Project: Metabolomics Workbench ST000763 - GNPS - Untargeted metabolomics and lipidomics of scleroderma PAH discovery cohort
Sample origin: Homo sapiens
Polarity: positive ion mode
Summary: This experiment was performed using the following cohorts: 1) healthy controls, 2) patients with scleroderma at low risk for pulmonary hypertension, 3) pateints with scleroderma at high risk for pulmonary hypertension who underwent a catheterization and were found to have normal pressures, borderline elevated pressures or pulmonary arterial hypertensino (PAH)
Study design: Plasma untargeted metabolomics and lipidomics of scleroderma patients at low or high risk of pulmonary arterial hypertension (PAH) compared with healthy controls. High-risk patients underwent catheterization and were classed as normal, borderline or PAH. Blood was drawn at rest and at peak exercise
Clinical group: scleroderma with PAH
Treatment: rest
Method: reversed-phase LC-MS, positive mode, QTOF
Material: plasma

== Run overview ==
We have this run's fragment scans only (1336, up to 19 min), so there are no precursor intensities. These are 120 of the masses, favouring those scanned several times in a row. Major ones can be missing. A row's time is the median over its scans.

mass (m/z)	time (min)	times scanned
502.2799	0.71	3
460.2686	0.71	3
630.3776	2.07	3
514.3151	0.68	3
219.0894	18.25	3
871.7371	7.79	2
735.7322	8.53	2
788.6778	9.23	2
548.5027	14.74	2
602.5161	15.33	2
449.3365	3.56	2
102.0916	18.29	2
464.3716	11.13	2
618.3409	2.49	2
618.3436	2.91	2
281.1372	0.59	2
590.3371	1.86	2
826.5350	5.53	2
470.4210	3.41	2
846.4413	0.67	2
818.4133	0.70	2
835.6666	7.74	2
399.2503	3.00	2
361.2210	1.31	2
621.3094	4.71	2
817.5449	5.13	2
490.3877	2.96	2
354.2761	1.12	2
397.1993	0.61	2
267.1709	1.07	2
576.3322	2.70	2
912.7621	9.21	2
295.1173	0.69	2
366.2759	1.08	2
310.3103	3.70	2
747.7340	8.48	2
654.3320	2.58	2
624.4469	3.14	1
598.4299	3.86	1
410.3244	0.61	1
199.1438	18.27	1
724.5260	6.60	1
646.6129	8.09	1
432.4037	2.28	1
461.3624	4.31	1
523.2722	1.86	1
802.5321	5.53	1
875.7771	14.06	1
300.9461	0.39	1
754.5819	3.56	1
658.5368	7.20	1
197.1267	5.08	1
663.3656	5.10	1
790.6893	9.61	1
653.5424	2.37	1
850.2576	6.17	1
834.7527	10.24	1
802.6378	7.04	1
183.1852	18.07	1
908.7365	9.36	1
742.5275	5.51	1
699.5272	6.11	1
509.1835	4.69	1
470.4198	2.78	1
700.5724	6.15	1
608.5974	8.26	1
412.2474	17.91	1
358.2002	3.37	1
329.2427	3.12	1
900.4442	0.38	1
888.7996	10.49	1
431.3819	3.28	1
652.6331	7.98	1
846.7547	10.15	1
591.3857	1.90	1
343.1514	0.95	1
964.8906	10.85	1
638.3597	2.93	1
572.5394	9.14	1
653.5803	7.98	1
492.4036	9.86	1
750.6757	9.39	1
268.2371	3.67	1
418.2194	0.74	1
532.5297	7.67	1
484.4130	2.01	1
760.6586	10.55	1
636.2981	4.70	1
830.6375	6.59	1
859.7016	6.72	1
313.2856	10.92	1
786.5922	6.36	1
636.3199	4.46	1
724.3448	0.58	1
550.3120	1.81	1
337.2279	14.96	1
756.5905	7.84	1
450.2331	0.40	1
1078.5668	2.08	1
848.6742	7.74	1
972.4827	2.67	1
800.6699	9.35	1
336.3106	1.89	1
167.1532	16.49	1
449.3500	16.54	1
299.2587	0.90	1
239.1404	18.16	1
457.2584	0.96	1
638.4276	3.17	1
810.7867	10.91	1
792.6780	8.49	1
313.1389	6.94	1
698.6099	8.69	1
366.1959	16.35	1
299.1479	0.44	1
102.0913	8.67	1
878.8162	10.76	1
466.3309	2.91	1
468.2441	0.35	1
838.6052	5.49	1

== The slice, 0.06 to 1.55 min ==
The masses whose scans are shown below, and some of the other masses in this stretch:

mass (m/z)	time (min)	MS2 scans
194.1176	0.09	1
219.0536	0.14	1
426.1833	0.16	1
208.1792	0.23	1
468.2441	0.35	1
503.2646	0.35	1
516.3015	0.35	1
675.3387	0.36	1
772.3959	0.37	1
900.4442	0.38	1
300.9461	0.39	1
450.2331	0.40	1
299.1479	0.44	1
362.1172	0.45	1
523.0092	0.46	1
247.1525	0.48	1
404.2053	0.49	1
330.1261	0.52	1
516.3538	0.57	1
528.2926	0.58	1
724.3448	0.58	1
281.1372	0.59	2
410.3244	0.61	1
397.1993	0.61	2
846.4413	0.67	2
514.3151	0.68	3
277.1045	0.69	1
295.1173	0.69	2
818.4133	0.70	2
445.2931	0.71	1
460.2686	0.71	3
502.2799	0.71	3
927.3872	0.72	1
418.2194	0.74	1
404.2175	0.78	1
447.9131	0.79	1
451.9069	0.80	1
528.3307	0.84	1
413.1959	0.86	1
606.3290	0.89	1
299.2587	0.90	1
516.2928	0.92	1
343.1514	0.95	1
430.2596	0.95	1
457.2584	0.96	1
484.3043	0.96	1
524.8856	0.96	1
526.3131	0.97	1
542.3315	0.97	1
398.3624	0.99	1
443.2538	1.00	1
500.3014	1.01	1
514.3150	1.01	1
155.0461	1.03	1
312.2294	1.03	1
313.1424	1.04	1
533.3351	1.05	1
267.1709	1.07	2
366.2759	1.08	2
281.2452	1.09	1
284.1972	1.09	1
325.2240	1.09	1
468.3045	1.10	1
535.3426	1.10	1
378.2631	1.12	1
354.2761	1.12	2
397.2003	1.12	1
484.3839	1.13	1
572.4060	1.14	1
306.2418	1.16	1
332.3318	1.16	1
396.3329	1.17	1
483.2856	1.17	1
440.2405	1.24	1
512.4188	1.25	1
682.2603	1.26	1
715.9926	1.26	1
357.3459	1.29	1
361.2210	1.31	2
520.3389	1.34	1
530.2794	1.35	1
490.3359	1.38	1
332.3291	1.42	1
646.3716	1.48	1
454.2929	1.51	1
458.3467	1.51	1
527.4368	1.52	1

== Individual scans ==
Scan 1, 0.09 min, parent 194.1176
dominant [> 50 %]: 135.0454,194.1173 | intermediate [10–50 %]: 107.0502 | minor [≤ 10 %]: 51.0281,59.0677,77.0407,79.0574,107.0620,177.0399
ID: The ion is C11H16NO2+.
Peak formulas, by exact mass: 194.1173: C11H16NO2+ precursor | 135.0454: C8H7O2+ loss of C3H9N | 107.0502: C7H7O+ loss of C4H9NO

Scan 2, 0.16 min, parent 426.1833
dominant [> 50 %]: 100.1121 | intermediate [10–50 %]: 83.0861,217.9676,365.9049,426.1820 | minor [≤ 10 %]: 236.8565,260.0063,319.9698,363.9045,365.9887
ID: Small ions: 100.1121 C6H14N+, 83.0861 C6H11+.

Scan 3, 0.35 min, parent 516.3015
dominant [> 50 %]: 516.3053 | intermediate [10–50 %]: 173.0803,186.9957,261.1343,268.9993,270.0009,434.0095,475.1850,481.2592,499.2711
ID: The ion is C22H46NO12+. This scan alone may not settle the call.

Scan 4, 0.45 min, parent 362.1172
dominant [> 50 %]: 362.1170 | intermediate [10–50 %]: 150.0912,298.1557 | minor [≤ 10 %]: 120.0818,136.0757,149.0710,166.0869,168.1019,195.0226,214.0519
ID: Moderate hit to Omeprazole sulfone, O(C)c1c(C)cnc(CS(=O)(=O)c2nc3cc(OC)ccc3[nH]2)c1C; C17H19N3O4S as [M+H]+. The formula is firmer than the structure. Belongs to Organoheterocyclic compounds / Benzimidazoles.
Peak formulas, by exact mass: 362.1170: C17H20N3O4S+ precursor | 298.1557: C17H20N3O2+ loss of O2S | 168.1019: C9H14NO2+ loss of C8H6N2O2S | 166.0869: C9H12NO2+ loss of C8H8N2O2S | 150.0912: C9H12NO+ | 149.0710: C8H9N2O+ | 136.0757: C8H10NO+ | 120.0818: C8H10N+

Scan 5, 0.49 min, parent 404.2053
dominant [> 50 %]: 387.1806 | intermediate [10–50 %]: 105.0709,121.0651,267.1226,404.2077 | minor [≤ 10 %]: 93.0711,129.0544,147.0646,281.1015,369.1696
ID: Likely formula C22H26O6 ([M+NH4]+, ion C22H30NO6+).
Candidates for C22H26O6 [M+NH4]+, with the chance of each: 0.47 Cc1ccc(C2OC3COC(c4ccc(C)cc4)OC3C(C(O)CO)O2)cc1 | 0.06 Cc1cccc(C2OC3COC(c4cccc(C)c4)OC3C(C(O)CO)O2)c1 | 0.05 Cc1ccccc1C1OC2COC(c3ccccc3C)OC2C(C(O)CO)O1 | 0.04 Cc1ccc(C2OCC(C3OC(c4ccc(C)cc4)OC3C(O)CO)O2)cc1 | 0.38 other
Peak formulas, by exact mass: 404.2077: C22H30NO6+ precursor | 387.1806: C22H27O6+ loss of NH3 | 369.1696: C22H25O5+ loss of H2O + NH3 | 281.1015: C14H17O6+ loss of C8H13N | 267.1226: C14H19O5+ loss of C8H11NO | 147.0646: C6H11O4+ | 129.0544: C6H9O3+ | 121.0651: C8H9O+ | 105.0709: C8H9+ | 93.0711: C7H9+

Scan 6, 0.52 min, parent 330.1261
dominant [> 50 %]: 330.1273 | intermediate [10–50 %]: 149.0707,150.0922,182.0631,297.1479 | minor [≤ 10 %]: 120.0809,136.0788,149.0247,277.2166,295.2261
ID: Level 3: C17H19N3O2S | [M+H]+ | Ufiprazole or isomer | COc1ccc2[nH]c(SCc3ncc(C)c(OC)c3C)nc2c1. Belongs to Organoheterocyclic compounds > Benzimidazoles.
Peak formulas, by exact mass: 330.1273: C17H20N3O2S+ precursor | 297.1479: C17H19N3O2+• | 182.0631: C9H12NOS+ loss of C8H8N2O | 150.0922: C9H12NO+ loss of C8H8N2OS | 149.0707: C8H9N2O+ loss of C9H11NOS | 136.0788: C5H14NOS+ loss of C12H6N2O | 120.0809: C8H10N+

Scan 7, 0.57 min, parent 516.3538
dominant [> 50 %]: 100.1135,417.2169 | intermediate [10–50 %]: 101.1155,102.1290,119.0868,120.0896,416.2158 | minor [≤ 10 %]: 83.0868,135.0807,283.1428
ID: Small ions: 119.0868 C9H11+, 102.1290 C6H16N+, 83.0868 C6H11+.

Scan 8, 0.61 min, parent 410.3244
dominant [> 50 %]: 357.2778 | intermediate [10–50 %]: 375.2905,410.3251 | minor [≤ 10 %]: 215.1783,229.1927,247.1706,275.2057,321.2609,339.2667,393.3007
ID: [M+NH4]+ of C24H40O4: ChenoDeoxyCholic acid, CC(CCC(=O)O)C1CCC2C3C(O)CC4CC(O)CCC4(C)C3CCC12C, or an isomer much like it. Likely class: Steroids and steroid derivatives.
Peak formulas, by exact mass: 410.3251: C24H44NO4+ precursor | 393.3007: C24H41O4+ loss of NH3 | 375.2905: C24H39O3+ loss of H2O + NH3 | 357.2778: C24H37O2+ loss of 2 H2O + NH3 | 339.2667: C24H35O+

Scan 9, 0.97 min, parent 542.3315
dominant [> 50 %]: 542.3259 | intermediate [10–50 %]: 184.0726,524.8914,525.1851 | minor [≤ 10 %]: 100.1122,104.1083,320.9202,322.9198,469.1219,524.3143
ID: Small ions: 104.1083 C5H14NO+, 100.1122 C6H14N+.

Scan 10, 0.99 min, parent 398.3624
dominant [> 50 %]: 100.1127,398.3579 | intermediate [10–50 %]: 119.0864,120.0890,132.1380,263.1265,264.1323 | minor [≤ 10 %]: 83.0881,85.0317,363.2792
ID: Small ions: 132.1380 C7H18NO+, 119.0864 C9H11+, 100.1127 C6H14N+.

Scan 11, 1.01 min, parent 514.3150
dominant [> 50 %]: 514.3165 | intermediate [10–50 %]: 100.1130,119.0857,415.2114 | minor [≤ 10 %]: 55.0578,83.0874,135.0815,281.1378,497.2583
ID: Small ions: 135.0815 C9H11O+, 119.0857 C9H11+, 100.1130 C6H14N+. Tentative formulas, best first: C30H44NO6+, score 0.44.

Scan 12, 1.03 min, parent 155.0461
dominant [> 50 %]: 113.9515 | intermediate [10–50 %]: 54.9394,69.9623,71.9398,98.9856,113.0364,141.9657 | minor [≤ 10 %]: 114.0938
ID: Likely inorganic or metal-containing ion. May be an in-source fragment.

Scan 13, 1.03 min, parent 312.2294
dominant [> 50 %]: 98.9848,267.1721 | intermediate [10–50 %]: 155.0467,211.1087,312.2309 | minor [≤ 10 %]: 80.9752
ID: Likely formula C14H31O4P ([M+NH4]+, ion C14H35NO4P+). Likely class: Organic phosphoric acids and derivatives.
Candidates for C14H31O4P [M+NH4]+, with the chance of each: 0.11 dibutyl hexyl phosphate, CCCCCCOP(=O)(OCCCC)OCCCC | 0.04 butyl ethyl octyl phosphate, CCCCCCCCOP(=O)(OCC)OCCCC | 0.85 other
Peak formulas, by exact mass: 312.2309: C14H35NO4P+ precursor | 267.1721: C12H28O4P+ loss of C2H7N | 211.1087: C8H20O4P+ loss of C6H15N | 155.0467: C4H12O4P+ loss of C10H23N | 98.9848: H4O4P+

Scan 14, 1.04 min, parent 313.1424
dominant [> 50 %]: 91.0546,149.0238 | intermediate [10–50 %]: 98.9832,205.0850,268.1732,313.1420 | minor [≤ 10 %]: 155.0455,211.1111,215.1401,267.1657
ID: [M+H]+ of C19H20O4; probably Benzyl butyl phthalate, CCCCOC(=O)c1ccccc1C(=O)OCc1ccccc1 or a near isomer. Likely class: Benzene and substituted derivatives.
Peak formulas, by exact mass: 313.1420: C19H21O4+ precursor | 211.1111: C15H15O+ loss of C4H6O3 | 205.0850: C12H13O3+ loss of C7H8O | 149.0238: C8H5O3+ loss of C11H16O | 91.0546: C7H7+

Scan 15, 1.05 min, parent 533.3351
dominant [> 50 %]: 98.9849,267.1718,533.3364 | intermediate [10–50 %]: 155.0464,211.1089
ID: The ion is C24H55O8P2+. Likely class: Organic phosphoric acids and derivatives.
Peak formulas, by exact mass: 533.3364: C24H55O8P2+ precursor | 267.1718: C12H28O4P+ | 211.1089: C8H20O4P+ | 155.0464: C4H12O4P+ | 98.9849: H4O4P+

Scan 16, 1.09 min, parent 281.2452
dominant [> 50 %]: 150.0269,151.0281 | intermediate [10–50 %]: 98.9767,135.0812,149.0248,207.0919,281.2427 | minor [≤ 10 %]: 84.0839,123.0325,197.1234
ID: Ion formula probably C18H33O2+. This scan alone may not settle the call. Much of the strong signal is not assigned to this ion.

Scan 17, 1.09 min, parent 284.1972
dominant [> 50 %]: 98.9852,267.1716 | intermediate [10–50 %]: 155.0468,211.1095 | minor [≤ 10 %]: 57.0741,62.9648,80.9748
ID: [M+NH4]+ of C12H27O4P: Tributyl phosphate, CCCCOP(=O)(OCCCC)OCCCC. Likely class: Organic phosphoric acids and derivatives.
Candidates for C12H27O4P [M+NH4]+, with the chance of each: 0.96 Tributyl phosphate, CCCCOP(=O)(OCCCC)OCCCC | 0.04 other
Peak formulas, by exact mass: 267.1716: C12H28O4P+ loss of NH3 | 211.1095: C8H20O4P+ from *OP(=O)(OCCCC)OCCCC | 155.0468: C4H12O4P+ loss of C8H19N | 98.9852: H4O4P+ loss of C12H27N | 80.9748: H2O3P+

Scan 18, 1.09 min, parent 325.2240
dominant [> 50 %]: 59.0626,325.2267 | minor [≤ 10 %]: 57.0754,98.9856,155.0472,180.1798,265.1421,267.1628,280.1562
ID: The ion is C14H34N2O4P+. Another ion of the same compound would help confirm this.

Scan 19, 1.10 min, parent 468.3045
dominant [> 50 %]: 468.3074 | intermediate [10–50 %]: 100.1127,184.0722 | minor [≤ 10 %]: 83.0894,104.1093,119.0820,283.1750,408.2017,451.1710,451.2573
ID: Ion formula probably C22H47NO7P+. This scan alone may not settle the call.
Peak formulas, by exact mass: 468.3074: C22H47NO7P+ precursor | 100.1127: C6H14N+

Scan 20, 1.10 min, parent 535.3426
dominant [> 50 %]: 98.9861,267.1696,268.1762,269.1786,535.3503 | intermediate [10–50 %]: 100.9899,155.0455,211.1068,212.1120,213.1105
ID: Ion formula probably C24H55O8P2+. What was isolated is the M+2 isotope of that ion.

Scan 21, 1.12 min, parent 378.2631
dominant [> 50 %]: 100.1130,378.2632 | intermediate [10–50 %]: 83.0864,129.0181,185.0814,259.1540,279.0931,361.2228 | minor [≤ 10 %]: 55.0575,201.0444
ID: Likely formula C22H35NO4 ([M+H]+, ion C22H36NO4+).
Peak formulas, by exact mass: 378.2632: C22H36NO4+ precursor | 185.0814: C9H13O4+ loss of C13H23N | 129.0181: C5H5O4+ | 100.1130: C6H14N+ | 83.0864: C6H11+

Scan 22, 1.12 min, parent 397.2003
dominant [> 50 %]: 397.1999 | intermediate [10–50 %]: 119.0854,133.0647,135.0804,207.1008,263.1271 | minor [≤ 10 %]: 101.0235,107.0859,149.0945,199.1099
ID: Ion formula probably C24H29O5+.
Candidates for C24H30O6 [M+H-H2O]+, with the chance of each: 0.10 Dimethyldibenzylidene sorbitol, Cc1ccc(C2OC3COC(c4ccc(C)c(C)c4)OC3C(C(O)CO)O2)cc1C | 0.03 Cc1cc(C)cc(C2OC3COC(c4cc(C)cc(C)c4)OC3C(C(O)CO)O2)c1 | 0.87 other
Peak formulas, by exact mass: 397.1999: C24H29O5+ precursor | 263.1271: C15H19O4+ loss of C9H10O | 207.1008: C12H15O3+ loss of C12H14O2 | 135.0804: C9H11O+ | 133.0647: C9H9O+ | 119.0854: C9H11+ | 107.0859: C8H11+ | 101.0235: C4H5O3+

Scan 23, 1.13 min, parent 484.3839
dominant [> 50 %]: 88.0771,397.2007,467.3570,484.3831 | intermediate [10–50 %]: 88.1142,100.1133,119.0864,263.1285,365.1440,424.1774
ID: Ion formula probably C24H54NO8+. This spectrum alone may not be enough to confirm it.

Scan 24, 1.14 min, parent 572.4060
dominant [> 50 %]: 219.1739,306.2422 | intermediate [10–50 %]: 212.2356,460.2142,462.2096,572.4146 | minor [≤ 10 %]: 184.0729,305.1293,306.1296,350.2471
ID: Tentative formulas, best first: C31H59NO6P+, score 0.50. Assuming C31H59NO6P+: fragments: 350.2471 C17H37NO4P+, 306.2422 C19H32NO2+, 305.1293 C17H22O3P+, 219.1739 C15H23O+, 184.0729 C5H15NO4P+.

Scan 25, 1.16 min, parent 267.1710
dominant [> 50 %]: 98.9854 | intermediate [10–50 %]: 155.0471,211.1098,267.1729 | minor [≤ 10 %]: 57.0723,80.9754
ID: Comes out with scan 17, and together they fit one molecule, C12H27O4P, as [M+NH4]+ there and [M+H]+ here. [M+H]+ of C12H27O4P: Tributyl phosphate, CCCCOP(=O)(OCCCC)OCCCC. Likely class: Organic phosphoric acids and derivatives.
Candidates for C12H27O4P [M+H]+, with the chance of each: 0.92 Tributyl phosphate, CCCCOP(=O)(OCCCC)OCCCC | 0.08 other
Peak formulas, by exact mass: 267.1729: C12H28O4P+ precursor | 211.1098: C8H20O4P+ from *OP(=O)(OCCCC)OCCCC | 155.0471: C4H12O4P+ loss of C8H16 | 98.9854: H4O4P+ loss of C12H24

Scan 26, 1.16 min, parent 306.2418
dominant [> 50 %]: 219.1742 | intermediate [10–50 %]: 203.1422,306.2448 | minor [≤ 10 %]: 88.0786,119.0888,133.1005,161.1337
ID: The ion is C19H32NO2+. Likely class: Benzene and substituted derivatives.
Peak formulas, by exact mass: 306.2448: C19H32NO2+ precursor | 219.1742: C15H23O+ loss of C4H9NO | 203.1422: C14H19O+ loss of C5H13NO

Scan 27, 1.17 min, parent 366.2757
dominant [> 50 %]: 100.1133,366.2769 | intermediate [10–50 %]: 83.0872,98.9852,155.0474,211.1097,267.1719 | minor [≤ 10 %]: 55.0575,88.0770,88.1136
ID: Ion formula probably C18H41NO4P+. Likely class: Organic phosphoric acids and derivatives.
Peak formulas, by exact mass: 366.2769: C18H41NO4P+ precursor | 267.1719: C12H28O4P+ loss of C6H13N | 211.1097: C8H20O4P+ loss of C10H21N | 155.0474: C4H12O4P+ | 100.1133: C6H14N+ | 98.9852: H4O4P+ | 88.0770: C4H10NO+

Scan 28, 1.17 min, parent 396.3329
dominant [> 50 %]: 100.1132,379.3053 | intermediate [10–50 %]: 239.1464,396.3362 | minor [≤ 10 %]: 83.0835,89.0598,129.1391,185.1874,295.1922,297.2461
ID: Ion formula probably C20H46NO6+. Likely class: Organooxygen compounds. This scan alone may not settle the call.
Peak formulas, by exact mass: 396.3362: C20H46NO6+ precursor | 379.3053: C20H43O6+ loss of NH3 | 89.0598: C4H9O2+

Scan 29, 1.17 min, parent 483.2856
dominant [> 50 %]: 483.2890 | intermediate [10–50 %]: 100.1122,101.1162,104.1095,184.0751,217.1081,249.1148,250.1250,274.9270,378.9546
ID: Ion formula probably C28H44KO4+. Another ion of the same compound would help confirm this.

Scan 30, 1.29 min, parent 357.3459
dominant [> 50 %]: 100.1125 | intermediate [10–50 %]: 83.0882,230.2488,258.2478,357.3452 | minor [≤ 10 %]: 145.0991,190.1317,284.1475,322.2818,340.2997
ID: Small ions: 100.1125 C6H14N+. Tentative formulas, best first: C21H45N2O2+, score 0.12.

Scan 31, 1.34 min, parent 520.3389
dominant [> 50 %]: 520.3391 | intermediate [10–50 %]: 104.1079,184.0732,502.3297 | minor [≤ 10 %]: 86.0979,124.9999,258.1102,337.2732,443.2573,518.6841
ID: Level 3: LPC 18:2 | C26H50NO7P | [M+H]+.
Peak formulas, by exact mass: 520.3391: C26H51NO7P+ precursor | 502.3297: C26H49NO6P+ loss of H2O | 337.2732: C21H37O3+ loss of C5H14NO4P | 184.0732: C5H15NO4P+ | 124.9999: C2H6O4P+ | 104.1079: C5H14NO+

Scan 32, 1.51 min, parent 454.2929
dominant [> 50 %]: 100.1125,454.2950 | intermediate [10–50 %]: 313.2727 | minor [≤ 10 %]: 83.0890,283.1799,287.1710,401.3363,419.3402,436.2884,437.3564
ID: Lipid: LPE 16:0 (C21H44NO7P, [M+H]+).
Peak formulas, by exact mass: 454.2950: C21H45NO7P+ precursor | 313.2727: C19H37O3+ loss of C2H8NO4P | 100.1125: C6H14N+

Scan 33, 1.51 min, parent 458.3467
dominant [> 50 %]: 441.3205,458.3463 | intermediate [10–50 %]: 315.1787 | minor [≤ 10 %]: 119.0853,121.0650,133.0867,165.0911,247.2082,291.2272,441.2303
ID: Likely formula C25H44O6 ([M+NH4]+, ion C25H48NO6+). Likely class: Benzene and substituted derivatives.
Candidates for C25H44O6 [M+NH4]+, with the chance of each: 0.50 CCCCCCC(C)(C)c1ccc(OCCOCCOCCOCCOCCO)cc1 | 0.06 CCCCCCCCCc1ccc(OCCOCCOCCOCCOCCO)cc1 | 0.04 CCC(C)CCC(CC)c1ccc(OCCOCCOCCOCCOCCO)cc1 | 0.04 CCCCCC(C)(CC)c1ccc(OCCOCCOCCOCCOCCO)cc1 | 0.36 other
Peak formulas, by exact mass: 458.3463: C25H48NO6+ precursor | 441.3205: C25H45O6+ loss of NH3 | 315.1787: C16H27O6+ loss of C9H21N | 165.0911: C10H13O2+ | 121.0650: C8H9O+ | 119.0853: C9H11+

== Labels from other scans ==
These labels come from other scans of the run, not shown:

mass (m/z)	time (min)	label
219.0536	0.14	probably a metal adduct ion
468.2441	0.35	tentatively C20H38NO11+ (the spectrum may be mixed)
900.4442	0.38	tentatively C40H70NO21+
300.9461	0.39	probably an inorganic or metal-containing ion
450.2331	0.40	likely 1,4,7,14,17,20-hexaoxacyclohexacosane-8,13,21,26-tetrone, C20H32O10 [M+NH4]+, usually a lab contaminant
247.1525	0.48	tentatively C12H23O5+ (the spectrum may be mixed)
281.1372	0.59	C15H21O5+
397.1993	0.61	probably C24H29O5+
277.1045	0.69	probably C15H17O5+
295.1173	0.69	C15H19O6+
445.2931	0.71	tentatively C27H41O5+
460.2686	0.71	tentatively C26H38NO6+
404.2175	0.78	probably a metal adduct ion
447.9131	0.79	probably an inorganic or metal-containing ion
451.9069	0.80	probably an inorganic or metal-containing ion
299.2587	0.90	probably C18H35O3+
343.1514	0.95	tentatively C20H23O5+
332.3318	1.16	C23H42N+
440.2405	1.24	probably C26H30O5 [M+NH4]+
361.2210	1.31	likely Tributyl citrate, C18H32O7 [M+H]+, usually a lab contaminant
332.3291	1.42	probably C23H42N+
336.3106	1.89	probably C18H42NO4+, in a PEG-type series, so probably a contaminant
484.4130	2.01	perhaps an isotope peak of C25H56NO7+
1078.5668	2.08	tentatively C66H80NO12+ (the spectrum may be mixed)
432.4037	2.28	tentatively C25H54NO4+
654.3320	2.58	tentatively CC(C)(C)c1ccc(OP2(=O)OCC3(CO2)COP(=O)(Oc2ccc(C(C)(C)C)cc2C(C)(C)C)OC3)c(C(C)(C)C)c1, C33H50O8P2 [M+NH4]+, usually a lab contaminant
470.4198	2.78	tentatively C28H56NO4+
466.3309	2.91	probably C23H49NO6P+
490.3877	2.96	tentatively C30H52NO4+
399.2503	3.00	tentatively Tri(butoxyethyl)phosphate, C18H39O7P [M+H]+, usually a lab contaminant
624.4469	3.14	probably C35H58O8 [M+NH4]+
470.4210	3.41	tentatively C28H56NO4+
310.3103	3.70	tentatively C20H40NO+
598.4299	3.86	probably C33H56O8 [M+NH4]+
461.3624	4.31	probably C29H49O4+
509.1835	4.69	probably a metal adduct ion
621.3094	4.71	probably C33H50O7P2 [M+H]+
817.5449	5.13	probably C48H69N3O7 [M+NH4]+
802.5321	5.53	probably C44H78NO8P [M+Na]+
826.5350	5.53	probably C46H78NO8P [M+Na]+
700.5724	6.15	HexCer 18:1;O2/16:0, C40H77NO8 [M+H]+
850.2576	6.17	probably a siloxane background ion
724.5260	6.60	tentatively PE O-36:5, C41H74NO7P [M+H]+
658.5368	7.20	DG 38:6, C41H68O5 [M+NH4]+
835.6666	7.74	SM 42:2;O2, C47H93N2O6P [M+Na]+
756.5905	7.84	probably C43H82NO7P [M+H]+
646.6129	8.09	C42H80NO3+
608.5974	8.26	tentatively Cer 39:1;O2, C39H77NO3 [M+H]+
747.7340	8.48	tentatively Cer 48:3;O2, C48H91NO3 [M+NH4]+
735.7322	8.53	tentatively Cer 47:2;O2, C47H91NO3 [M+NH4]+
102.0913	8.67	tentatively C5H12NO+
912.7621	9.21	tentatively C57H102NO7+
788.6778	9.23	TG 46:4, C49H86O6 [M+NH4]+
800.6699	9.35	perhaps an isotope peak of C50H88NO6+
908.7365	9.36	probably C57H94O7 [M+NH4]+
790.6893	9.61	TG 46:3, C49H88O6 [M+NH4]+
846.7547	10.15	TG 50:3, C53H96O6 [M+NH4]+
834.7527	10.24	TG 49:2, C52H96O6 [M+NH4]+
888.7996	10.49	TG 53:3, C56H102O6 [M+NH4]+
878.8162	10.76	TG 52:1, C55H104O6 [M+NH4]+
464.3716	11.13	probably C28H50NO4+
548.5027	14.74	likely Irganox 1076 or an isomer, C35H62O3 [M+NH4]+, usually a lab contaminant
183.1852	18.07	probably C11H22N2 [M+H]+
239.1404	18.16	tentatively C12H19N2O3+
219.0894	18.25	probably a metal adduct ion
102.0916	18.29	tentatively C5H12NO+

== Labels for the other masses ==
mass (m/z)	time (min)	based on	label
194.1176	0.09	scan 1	C11H16NO2+
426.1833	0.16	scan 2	unassigned
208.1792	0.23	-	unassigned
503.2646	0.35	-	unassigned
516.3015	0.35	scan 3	probably C22H46NO12+
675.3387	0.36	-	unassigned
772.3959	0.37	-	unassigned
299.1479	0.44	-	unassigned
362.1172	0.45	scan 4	tentatively Omeprazole sulfone or an isomer, C17H19N3O4S [M+H]+
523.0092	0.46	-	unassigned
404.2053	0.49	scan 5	probably C22H26O6 [M+NH4]+
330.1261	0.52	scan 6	tentatively Ufiprazole or an isomer, C17H19N3O2S [M+H]+
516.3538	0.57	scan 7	unassigned
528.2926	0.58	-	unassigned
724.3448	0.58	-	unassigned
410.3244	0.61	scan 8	ChenoDeoxyCholic acid or an isomer, C24H40O4 [M+NH4]+
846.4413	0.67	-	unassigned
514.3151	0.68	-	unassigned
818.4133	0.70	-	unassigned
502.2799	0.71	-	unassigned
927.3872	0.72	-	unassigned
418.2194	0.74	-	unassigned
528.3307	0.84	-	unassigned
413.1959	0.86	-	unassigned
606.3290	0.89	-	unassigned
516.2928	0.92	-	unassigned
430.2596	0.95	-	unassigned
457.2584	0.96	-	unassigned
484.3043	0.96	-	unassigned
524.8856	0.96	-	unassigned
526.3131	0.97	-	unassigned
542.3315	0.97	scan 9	unassigned
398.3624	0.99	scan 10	unassigned
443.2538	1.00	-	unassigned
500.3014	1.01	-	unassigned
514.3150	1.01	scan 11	unassigned
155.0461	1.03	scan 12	probably an inorganic or metal-containing ion
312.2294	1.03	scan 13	probably C14H31O4P [M+NH4]+
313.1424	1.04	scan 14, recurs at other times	likely Benzyl butyl phthalate or an isomer, C19H20O4 [M+H]+, usually a lab contaminant (perhaps background, or a peak's tail)
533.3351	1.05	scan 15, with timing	probably [2M+H]+ of the molecule that gives 267.1709 (Tributyl phosphate), usually a lab contaminant
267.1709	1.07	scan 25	Tributyl phosphate, C12H27O4P [M+H]+, usually a lab contaminant
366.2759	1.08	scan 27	tentatively C18H41NO4P+
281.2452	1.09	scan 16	tentatively C18H33O2+ (the spectrum may be mixed)
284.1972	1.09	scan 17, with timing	probably [M+NH4]+ of the molecule that gives 267.1709 (Tributyl phosphate), usually a lab contaminant
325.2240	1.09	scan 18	probably C14H34N2O4P+
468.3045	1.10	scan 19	tentatively C22H47NO7P+
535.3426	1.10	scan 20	perhaps an isotope peak of C24H55O8P2+
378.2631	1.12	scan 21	probably C22H35NO4 [M+H]+
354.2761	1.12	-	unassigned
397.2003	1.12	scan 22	tentatively C24H29O5+
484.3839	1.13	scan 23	tentatively C24H54NO8+
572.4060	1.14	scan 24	unassigned
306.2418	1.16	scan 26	C19H32NO2+
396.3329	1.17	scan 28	tentatively C20H46NO6+
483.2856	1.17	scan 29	tentatively C28H44KO4+
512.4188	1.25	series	probably a PEG-type polymer or detergent, one of a series 44.026 Da apart in neutral mass
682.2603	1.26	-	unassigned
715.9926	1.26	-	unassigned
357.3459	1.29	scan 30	unassigned
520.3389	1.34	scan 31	LPC 18:2, C26H50NO7P [M+H]+
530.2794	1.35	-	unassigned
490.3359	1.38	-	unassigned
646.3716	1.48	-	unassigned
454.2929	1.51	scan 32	LPE 16:0, C21H44NO7P [M+H]+
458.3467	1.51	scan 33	probably C25H44O6 [M+NH4]+
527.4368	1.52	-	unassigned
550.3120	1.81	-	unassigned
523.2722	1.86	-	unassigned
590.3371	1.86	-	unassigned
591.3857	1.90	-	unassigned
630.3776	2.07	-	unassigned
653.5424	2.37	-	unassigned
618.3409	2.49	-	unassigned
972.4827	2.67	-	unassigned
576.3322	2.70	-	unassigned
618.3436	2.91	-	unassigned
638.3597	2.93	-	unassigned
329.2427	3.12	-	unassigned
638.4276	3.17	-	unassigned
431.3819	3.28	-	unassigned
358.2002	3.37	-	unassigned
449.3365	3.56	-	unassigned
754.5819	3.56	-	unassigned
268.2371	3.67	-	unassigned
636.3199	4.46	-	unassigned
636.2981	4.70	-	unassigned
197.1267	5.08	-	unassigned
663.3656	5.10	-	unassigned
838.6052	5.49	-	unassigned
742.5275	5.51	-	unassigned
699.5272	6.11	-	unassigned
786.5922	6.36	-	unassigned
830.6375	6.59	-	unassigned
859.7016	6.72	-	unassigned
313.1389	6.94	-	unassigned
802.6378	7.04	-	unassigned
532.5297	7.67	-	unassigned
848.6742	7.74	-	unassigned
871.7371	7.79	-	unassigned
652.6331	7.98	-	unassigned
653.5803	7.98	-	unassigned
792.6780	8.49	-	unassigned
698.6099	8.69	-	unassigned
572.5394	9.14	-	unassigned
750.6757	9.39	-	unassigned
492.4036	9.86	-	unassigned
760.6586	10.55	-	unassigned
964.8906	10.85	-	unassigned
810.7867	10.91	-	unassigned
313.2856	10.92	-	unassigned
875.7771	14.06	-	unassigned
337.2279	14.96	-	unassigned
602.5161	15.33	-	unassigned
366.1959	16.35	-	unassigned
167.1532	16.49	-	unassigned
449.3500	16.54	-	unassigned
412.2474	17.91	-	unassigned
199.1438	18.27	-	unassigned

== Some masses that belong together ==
- At 1.07 min, 3 masses probably come from one molecule, Tributyl phosphate (C12H27O4P), usually a lab contaminant: 267.1709 [M+H]+, 284.1972 [M+NH4]+ and 533.3351 [2M+H]+.